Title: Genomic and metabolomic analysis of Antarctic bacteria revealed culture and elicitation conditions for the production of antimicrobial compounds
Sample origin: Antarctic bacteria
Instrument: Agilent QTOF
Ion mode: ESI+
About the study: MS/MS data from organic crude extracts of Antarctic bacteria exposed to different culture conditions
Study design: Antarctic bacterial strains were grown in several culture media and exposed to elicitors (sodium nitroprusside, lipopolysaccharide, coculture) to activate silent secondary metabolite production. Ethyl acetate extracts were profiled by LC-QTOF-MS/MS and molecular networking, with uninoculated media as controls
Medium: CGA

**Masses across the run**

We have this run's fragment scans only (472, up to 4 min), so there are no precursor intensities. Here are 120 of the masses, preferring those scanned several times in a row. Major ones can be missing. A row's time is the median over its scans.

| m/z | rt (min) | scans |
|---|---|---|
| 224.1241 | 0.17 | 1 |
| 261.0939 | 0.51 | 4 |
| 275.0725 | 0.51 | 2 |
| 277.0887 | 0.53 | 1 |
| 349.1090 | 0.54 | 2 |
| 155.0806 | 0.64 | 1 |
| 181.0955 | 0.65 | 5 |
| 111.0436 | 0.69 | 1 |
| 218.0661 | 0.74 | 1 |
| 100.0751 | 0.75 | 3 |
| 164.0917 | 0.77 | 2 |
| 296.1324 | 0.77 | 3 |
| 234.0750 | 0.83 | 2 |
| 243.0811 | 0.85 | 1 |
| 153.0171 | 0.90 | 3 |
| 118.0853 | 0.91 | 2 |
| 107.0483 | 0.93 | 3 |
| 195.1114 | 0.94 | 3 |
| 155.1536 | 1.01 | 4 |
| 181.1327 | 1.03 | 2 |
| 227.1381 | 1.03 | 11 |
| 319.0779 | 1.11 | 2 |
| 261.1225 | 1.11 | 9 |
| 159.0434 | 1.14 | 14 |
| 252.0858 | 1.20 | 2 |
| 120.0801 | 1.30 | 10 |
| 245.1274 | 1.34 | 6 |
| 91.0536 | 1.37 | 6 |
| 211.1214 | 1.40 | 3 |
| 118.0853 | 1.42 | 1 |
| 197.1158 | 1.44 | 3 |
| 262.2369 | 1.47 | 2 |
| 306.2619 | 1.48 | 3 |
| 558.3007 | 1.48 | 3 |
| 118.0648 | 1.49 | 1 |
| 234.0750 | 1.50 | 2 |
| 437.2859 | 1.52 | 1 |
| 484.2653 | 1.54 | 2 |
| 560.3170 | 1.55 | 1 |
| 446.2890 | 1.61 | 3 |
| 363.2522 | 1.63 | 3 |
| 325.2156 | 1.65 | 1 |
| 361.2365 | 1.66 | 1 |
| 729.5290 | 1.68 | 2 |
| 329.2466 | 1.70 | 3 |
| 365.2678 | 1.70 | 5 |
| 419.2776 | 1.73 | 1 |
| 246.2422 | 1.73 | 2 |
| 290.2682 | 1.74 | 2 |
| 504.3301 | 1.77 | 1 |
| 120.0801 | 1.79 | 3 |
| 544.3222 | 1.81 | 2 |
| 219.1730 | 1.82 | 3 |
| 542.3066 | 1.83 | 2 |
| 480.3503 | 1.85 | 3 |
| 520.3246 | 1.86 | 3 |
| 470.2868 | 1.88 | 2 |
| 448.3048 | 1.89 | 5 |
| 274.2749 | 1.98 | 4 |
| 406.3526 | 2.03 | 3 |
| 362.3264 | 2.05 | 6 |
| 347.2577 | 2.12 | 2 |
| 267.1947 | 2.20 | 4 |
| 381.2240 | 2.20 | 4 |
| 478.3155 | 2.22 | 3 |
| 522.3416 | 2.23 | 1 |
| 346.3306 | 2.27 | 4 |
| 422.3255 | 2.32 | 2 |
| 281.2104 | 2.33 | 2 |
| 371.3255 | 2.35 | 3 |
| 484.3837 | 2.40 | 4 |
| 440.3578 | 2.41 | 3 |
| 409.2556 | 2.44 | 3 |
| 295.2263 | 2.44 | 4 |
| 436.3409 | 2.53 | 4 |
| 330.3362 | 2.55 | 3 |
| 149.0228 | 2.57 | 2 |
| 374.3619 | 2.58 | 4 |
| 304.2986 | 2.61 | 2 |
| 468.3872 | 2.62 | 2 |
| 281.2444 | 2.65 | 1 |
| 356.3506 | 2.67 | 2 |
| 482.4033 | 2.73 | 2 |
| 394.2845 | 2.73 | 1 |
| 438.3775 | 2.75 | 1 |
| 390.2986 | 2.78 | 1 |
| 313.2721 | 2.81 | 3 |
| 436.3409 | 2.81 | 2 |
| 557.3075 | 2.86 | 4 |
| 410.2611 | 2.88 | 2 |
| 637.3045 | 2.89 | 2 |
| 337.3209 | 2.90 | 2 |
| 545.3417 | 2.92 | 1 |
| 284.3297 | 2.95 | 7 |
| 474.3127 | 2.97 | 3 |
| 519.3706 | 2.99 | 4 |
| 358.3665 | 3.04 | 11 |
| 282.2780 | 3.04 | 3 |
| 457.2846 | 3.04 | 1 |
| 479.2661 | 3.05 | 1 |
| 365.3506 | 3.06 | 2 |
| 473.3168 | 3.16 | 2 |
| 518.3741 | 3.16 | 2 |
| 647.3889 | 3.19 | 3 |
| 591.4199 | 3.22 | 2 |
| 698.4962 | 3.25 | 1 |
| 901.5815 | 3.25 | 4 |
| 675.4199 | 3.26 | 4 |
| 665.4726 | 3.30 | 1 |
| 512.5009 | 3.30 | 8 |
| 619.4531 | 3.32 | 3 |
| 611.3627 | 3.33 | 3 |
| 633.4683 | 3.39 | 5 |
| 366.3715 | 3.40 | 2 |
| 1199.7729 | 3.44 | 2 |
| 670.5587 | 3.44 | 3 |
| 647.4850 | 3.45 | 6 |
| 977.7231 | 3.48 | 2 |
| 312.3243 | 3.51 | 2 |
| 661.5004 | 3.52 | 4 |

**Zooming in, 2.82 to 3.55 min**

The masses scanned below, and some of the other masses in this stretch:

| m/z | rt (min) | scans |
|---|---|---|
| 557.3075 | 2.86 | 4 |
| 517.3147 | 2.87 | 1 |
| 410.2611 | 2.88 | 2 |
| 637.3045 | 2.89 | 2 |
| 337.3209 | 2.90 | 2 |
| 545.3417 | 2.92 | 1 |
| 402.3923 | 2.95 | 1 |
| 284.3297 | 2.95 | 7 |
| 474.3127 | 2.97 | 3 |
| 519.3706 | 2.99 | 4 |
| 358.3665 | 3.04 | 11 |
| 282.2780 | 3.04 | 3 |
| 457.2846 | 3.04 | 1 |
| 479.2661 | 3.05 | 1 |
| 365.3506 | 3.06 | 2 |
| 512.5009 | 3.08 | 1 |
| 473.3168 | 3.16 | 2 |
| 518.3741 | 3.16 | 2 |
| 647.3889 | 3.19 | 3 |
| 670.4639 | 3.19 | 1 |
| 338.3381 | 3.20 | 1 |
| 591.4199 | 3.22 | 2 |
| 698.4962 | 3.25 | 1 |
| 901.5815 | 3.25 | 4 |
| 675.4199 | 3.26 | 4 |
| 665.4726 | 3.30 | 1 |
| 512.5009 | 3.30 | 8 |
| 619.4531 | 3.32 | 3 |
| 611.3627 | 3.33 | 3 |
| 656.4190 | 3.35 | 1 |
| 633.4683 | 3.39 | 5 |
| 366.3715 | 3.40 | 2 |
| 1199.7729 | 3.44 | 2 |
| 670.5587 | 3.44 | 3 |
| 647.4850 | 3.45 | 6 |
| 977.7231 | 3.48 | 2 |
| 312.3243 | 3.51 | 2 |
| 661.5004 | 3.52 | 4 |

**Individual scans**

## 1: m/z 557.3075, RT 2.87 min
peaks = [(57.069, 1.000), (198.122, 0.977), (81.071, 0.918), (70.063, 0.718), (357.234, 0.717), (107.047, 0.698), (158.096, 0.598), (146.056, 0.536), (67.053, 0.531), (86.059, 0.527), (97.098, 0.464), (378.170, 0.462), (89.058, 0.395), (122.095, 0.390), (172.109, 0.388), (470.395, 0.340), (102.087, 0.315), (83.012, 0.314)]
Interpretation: Fragments with one fitting formula: 158.096 C11H12N+, 89.058 C4H9O2+, 86.059 C4H8NO+, 57.069 C4H9+.

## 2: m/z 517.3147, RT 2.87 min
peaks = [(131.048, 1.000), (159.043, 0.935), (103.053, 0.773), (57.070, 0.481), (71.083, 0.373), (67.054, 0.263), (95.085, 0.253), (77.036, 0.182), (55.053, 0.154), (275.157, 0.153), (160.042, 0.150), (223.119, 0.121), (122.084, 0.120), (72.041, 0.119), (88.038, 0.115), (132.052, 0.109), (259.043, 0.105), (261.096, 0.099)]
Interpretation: Fragments with one fitting formula: 88.038 C3H6NO2+, 67.054 C5H7+, 57.070 C4H9+, 55.053 C4H7+.

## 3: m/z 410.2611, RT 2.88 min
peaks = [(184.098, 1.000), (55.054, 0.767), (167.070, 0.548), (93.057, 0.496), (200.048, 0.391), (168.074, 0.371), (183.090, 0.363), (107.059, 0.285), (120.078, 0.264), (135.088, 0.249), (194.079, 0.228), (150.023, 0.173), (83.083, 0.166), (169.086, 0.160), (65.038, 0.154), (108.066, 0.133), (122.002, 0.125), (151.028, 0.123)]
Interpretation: Tentative composition C25H36N3S+.
Peaks:
55.054 C4H7+
65.038 C5H5+
107.059 C6H7N2+
183.090 C12H11N2+

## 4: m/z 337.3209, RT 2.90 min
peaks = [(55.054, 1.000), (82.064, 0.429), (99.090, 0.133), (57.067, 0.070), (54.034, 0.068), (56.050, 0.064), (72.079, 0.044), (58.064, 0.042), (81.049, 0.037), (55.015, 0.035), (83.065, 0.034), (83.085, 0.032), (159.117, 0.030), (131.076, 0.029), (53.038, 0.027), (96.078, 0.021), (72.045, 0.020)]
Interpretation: Fragments with one fitting formula: 56.050 C3H6N+, 55.054 C4H7+, 54.034 C3H4N+. Formula candidates: C21H41N2O+ 0.44.

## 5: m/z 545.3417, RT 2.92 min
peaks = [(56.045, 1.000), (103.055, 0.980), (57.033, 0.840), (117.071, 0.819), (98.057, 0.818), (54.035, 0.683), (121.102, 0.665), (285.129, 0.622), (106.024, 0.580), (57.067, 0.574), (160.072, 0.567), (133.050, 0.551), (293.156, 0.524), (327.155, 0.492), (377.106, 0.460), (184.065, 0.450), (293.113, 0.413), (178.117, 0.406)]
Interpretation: Fragments with one fitting formula: 121.102 C9H13+, 57.033 C3H5O+, 54.035 C3H4N+.

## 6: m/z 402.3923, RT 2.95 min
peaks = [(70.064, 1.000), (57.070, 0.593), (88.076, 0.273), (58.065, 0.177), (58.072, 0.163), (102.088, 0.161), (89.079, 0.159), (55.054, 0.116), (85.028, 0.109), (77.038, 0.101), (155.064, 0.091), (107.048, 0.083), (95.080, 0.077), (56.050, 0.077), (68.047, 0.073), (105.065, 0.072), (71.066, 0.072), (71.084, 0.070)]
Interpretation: Formula candidates: C24H52NO3+ 0.52. Under C24H52NO3+: assigned product ions: 88.076 C4H10NO+, 85.028 C4H5O2+, 77.038 C6H5+, 71.084 C5H11+, 70.064 C4H8N+, 58.065 C3H8N+, 57.070 C4H9+, 56.050 C3H6N+, 55.054 C4H7+.

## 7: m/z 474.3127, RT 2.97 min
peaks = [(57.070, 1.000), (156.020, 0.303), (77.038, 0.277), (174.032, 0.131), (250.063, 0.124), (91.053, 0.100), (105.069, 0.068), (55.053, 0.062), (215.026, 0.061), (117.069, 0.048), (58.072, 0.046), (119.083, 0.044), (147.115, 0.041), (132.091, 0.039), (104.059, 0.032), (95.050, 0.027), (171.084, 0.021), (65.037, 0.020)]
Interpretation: Tentative composition C28H45NO3P+. Likely class: Benzene and substituted derivatives.
Peaks:
55.053 C4H7+
57.070 C4H9+
77.038 C6H5+
91.053 C7H7+
105.069 C8H9+
117.069 C9H9+
147.115 C11H15+
Candidates for C28H44NO3P [M+H]+, with the chance of each:
CC(C)(C)c1ccc(OP(N)(=O)Oc2ccc(C(C)(C)C)cc2C(C)(C)C)c(C(C)(C)C)c1 (in silico) (15%)
something else (85%)

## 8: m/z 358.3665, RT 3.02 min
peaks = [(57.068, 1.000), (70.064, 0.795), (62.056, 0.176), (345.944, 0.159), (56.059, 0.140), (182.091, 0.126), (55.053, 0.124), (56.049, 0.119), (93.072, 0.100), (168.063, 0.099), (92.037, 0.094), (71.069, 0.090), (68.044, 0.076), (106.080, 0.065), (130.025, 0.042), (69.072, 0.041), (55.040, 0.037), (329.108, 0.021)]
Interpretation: Tentatively Stearyldiethanolamine, CCCCCCCCCCCCCCCCCCN(CCO)CCO or a related isomer (C22H47NO2, [M+H]+). Likely class: Organonitrogen compounds. A better scan would help confirm this.
Peaks:
55.053 C4H7+
56.049 C3H6N+
57.068 C4H9+
70.064 C4H8N+

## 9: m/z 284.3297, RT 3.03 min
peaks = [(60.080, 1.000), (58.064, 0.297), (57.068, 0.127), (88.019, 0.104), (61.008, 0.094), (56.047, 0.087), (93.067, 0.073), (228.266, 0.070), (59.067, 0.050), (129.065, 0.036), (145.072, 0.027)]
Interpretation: [M]+ of C19H42N; probably cetrimonium, CCCCCCCCCCCCCCCC[N+](C)(C)C or a near isomer. Likely class: Organonitrogen compounds.
Peaks:
57.068 C4H9+
58.064 C3H8N+
60.080 C3H10N+
228.266 C15H34N+

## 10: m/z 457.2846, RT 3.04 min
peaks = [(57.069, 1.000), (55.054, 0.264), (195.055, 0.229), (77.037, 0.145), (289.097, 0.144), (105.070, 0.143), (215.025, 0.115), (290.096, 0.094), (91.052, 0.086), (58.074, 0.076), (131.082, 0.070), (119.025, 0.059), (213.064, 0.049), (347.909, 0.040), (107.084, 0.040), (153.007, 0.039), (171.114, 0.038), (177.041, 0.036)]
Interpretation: Likely formula C28H41O3P ([M+H]+, ion C28H42O3P+). Likely class: Benzene and substituted derivatives.
Peaks:
55.054 C4H7+
57.069 C4H9+
77.037 C6H5+
105.070 C8H9+
107.084 C8H11+
289.097 C16H18O3P+

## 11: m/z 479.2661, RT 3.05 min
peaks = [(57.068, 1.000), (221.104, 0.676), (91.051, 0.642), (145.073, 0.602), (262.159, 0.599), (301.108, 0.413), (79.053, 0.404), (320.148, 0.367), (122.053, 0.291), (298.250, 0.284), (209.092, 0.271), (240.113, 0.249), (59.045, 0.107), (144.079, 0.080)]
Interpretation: Elutes with scan 10, and together they fit one molecule, C28H41O3P, as [M+H]+ there and [M+Na]+ here. The ion is then C28H41NaO3P+.
Peaks:
57.068 C4H9+

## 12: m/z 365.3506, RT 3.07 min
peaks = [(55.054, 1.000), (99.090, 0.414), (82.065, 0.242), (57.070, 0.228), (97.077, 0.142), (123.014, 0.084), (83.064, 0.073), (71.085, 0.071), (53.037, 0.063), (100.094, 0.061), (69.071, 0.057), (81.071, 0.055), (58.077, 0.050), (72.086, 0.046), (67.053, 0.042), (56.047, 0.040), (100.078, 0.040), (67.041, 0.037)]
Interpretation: Likely formula C23H44N2O ([M+H]+, ion C23H45N2O+).
Peaks:
53.037 C4H5+
55.054 C4H7+
57.070 C4H9+
67.053 C5H7+
69.071 C5H9+
71.085 C5H11+
81.071 C6H9+
82.065 C5H8N+
97.077 C5H9N2+
99.090 C5H11N2+
Candidates for C23H44N2O [M+H]+, with the chance of each:
N-(cyclopentylideneamino)octadecanamide, CCCCCCCCCCCCCCCCCC(=O)NN=C1CCCC1 (12%)
something else (88%)

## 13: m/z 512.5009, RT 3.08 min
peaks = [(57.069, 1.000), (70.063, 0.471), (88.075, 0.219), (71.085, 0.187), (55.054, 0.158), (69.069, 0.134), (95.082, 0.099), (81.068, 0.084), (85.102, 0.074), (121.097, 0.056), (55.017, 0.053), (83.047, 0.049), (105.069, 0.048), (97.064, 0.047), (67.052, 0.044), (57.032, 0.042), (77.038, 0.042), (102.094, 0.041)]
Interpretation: Formula candidates: C32H66NO3+ 0.79. Under C32H66NO3+: peaks explained: 105.069 C8H9+, 97.064 C6H9O+, 88.075 C4H10NO+, 85.102 C6H13+, 83.047 C5H7O+, 77.038 C6H5+, 71.085 C5H11+, 70.063 C4H8N+, 69.069 C5H9+, 67.052 C5H7+, 57.069 C4H9+, 57.032 C3H5O+, 55.054 C4H7+, 55.017 C3H3O+.

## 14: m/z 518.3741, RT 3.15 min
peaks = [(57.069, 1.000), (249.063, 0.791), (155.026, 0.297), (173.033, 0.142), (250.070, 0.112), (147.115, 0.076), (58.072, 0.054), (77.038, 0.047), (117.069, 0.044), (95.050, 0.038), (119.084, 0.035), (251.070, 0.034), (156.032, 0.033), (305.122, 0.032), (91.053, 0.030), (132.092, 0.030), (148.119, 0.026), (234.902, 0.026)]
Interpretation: Likely formula C31H49O3P ([M+NH4]+, ion C31H53NO3P+).
Peaks:
57.069 C4H9+
77.038 C6H5+
117.069 C9H9+

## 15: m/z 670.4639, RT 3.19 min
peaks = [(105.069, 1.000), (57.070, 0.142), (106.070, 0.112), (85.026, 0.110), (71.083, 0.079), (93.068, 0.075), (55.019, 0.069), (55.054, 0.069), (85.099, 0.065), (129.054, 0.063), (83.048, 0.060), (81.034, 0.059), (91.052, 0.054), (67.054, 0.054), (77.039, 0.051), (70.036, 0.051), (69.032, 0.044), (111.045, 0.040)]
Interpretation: Tentative composition C40H64NO7+.
Peaks:
55.019 C3H3O+
55.054 C4H7+
57.070 C4H9+
67.054 C5H7+
69.032 C4H5O+
77.039 C6H5+
81.034 C5H5O+
83.048 C5H7O+
93.068 C7H9+
105.069 C8H9+
129.054 C6H9O3+
Candidates for C40H60O7 [M+NH4]+, with the chance of each:
CCCCCCCCCCCCCCCCCC(=O)OCC(O)C1OC(c2ccc(C)cc2)OC2COC(c3ccc(C)cc3)OC21 (38%)
something else (62%)

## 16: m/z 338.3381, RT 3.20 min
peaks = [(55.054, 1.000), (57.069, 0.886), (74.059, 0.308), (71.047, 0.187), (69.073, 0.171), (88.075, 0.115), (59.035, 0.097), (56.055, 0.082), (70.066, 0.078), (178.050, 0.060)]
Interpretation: A weak lead: FA 22:1 amide, C22H43NO, [M+H]+.
Peaks:
55.054 C4H7+
57.069 C4H9+
70.066 C4H8N+
74.059 C3H8NO+
88.075 C4H10NO+

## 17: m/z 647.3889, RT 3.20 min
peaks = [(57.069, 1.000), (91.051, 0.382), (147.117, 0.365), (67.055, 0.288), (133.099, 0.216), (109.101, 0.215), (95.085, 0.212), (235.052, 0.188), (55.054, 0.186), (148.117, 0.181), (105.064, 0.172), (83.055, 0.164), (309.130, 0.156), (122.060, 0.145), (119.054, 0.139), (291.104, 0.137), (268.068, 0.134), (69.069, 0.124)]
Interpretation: Tentative composition C40H55O7+. This spectrum alone may not be enough to confirm it.
Peaks:
55.054 C4H7+
57.069 C4H9+
67.055 C5H7+
69.069 C5H9+
95.085 C7H11+
109.101 C8H13+
133.099 C10H13+
147.117 C11H15+
309.130 C16H21O6+

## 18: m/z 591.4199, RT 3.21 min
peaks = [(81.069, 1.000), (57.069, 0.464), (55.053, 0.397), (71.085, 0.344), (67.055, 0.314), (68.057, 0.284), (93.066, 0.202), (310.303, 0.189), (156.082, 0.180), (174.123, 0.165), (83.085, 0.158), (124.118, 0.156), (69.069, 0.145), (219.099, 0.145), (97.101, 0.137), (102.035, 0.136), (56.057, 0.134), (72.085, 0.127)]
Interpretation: Fragments with one fitting formula: 97.101 C7H13+, 83.085 C6H11+, 71.085 C5H11+, 69.069 C5H9+, 67.055 C5H7+, 57.069 C4H9+, 55.053 C4H7+.

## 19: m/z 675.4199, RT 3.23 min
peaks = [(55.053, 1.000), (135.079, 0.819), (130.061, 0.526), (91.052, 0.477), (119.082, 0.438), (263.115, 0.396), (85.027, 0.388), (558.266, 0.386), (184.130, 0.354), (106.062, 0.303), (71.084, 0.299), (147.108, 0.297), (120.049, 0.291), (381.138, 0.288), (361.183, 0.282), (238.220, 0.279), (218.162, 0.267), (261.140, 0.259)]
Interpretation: Fragments with one fitting formula: 71.084 C5H11+, 55.053 C4H7+.

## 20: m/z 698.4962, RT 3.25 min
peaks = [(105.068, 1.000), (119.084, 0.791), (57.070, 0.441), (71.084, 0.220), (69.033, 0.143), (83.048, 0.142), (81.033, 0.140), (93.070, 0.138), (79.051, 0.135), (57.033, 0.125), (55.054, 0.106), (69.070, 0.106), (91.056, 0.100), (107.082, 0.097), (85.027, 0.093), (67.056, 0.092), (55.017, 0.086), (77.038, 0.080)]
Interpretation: Fragments with one fitting formula: 93.070 C7H9+, 71.084 C5H11+, 69.070 C5H9+, 57.070 C4H9+, 57.033 C3H5O+, 55.054 C4H7+, 55.017 C3H3O+.

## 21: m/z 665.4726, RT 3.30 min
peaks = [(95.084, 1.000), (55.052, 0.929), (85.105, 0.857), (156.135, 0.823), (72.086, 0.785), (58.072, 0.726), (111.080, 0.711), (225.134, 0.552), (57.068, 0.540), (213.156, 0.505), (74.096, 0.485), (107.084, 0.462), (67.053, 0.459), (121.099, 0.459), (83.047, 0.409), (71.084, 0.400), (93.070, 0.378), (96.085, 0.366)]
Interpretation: Fragments with one fitting formula: 93.070 C7H9+, 74.096 C4H12N+, 71.084 C5H11+, 57.068 C4H9+.

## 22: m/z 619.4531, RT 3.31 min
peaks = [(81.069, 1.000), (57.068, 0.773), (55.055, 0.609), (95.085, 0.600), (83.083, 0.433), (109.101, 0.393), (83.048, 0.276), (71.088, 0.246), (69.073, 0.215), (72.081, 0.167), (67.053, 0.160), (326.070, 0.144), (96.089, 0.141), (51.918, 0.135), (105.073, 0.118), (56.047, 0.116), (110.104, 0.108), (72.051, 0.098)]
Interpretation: Tentative composition C35H64NaO7+.
Peaks:
55.055 C4H7+
57.068 C4H9+
83.048 C5H7O+
95.085 C7H11+
109.101 C8H13+

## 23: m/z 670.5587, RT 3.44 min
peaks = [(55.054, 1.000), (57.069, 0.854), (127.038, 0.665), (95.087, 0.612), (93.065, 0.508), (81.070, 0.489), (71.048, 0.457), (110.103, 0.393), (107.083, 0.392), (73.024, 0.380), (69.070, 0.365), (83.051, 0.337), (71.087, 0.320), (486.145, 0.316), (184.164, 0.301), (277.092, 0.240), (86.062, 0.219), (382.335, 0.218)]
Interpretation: Tentative composition C39H76NO7+.

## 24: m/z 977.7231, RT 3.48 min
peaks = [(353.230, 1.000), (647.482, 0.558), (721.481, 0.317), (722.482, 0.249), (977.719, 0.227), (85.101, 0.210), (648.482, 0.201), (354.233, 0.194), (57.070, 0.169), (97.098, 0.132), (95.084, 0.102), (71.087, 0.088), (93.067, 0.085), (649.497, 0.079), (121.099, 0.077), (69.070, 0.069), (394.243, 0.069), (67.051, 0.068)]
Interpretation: Fragments with one fitting formula: 85.101 C6H13+, 71.087 C5H11+, 69.070 C5H9+, 57.070 C4H9+.

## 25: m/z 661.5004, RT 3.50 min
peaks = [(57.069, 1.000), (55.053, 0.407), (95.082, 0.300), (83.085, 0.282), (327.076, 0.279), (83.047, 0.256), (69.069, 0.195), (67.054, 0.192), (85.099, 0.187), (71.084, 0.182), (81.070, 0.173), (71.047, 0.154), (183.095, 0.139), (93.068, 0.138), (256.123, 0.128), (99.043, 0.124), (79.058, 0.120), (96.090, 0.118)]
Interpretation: Fragments with one fitting formula: 83.085 C6H11+, 81.070 C6H9+, 71.084 C5H11+, 69.069 C5H9+, 57.069 C4H9+, 55.053 C4H7+.

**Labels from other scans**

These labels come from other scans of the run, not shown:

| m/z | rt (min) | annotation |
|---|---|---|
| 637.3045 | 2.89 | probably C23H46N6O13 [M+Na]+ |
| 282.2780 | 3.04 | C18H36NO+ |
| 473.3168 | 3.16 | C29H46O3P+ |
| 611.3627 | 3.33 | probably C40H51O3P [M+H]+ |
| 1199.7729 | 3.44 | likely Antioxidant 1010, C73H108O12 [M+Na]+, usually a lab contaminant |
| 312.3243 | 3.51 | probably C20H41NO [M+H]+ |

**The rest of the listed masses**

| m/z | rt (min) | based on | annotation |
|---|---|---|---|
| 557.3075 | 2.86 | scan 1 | no label |
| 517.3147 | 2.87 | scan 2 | no label |
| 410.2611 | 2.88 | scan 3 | tentatively C25H36N3S+ |
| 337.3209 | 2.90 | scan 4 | no label |
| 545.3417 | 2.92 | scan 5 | no label |
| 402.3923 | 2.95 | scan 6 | no label |
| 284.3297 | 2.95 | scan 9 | likely cetrimonium or an isomer, C19H42N [M]+, usually a lab contaminant |
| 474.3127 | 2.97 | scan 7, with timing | probably [M+NH4]+ of the molecule that gives 457.2846 (C28H41O3P) |
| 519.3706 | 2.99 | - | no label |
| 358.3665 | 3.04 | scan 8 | tentatively Stearyldiethanolamine or an isomer, C22H47NO2 [M+H]+, usually a lab contaminant |
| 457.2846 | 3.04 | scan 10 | probably C28H41O3P [M+H]+ |
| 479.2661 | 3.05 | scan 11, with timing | probably [M+Na]+ of the molecule that gives 457.2846 (C28H41O3P) |
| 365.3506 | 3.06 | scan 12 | probably C23H44N2O [M+H]+ |
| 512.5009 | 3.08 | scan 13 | no label |
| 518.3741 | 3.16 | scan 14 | probably C31H49O3P [M+NH4]+ |
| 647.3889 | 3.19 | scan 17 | tentatively C40H55O7+ |
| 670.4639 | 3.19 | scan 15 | tentatively C40H64NO7+ |
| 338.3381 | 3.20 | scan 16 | tentatively FA 22:1 amide, C22H43NO [M+H]+, usually a lab contaminant |
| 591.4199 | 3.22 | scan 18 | no label |
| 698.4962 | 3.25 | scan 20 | no label |
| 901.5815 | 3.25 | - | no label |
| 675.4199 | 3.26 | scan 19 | no label |
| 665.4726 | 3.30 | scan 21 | no label |
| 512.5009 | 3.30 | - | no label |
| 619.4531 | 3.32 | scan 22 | tentatively C35H64NaO7+ |
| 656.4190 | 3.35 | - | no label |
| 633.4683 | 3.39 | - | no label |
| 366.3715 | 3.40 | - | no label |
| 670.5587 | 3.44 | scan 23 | tentatively C39H76NO7+ |
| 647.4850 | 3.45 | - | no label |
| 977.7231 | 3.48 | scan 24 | no label |
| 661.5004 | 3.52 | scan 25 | no label |

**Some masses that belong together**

- At 3.04 min, 3 masses probably come from one molecule, C28H41O3P: 457.2846 [M+H]+, 479.2661 [M+Na]+ and 474.3127 [M+NH4]+.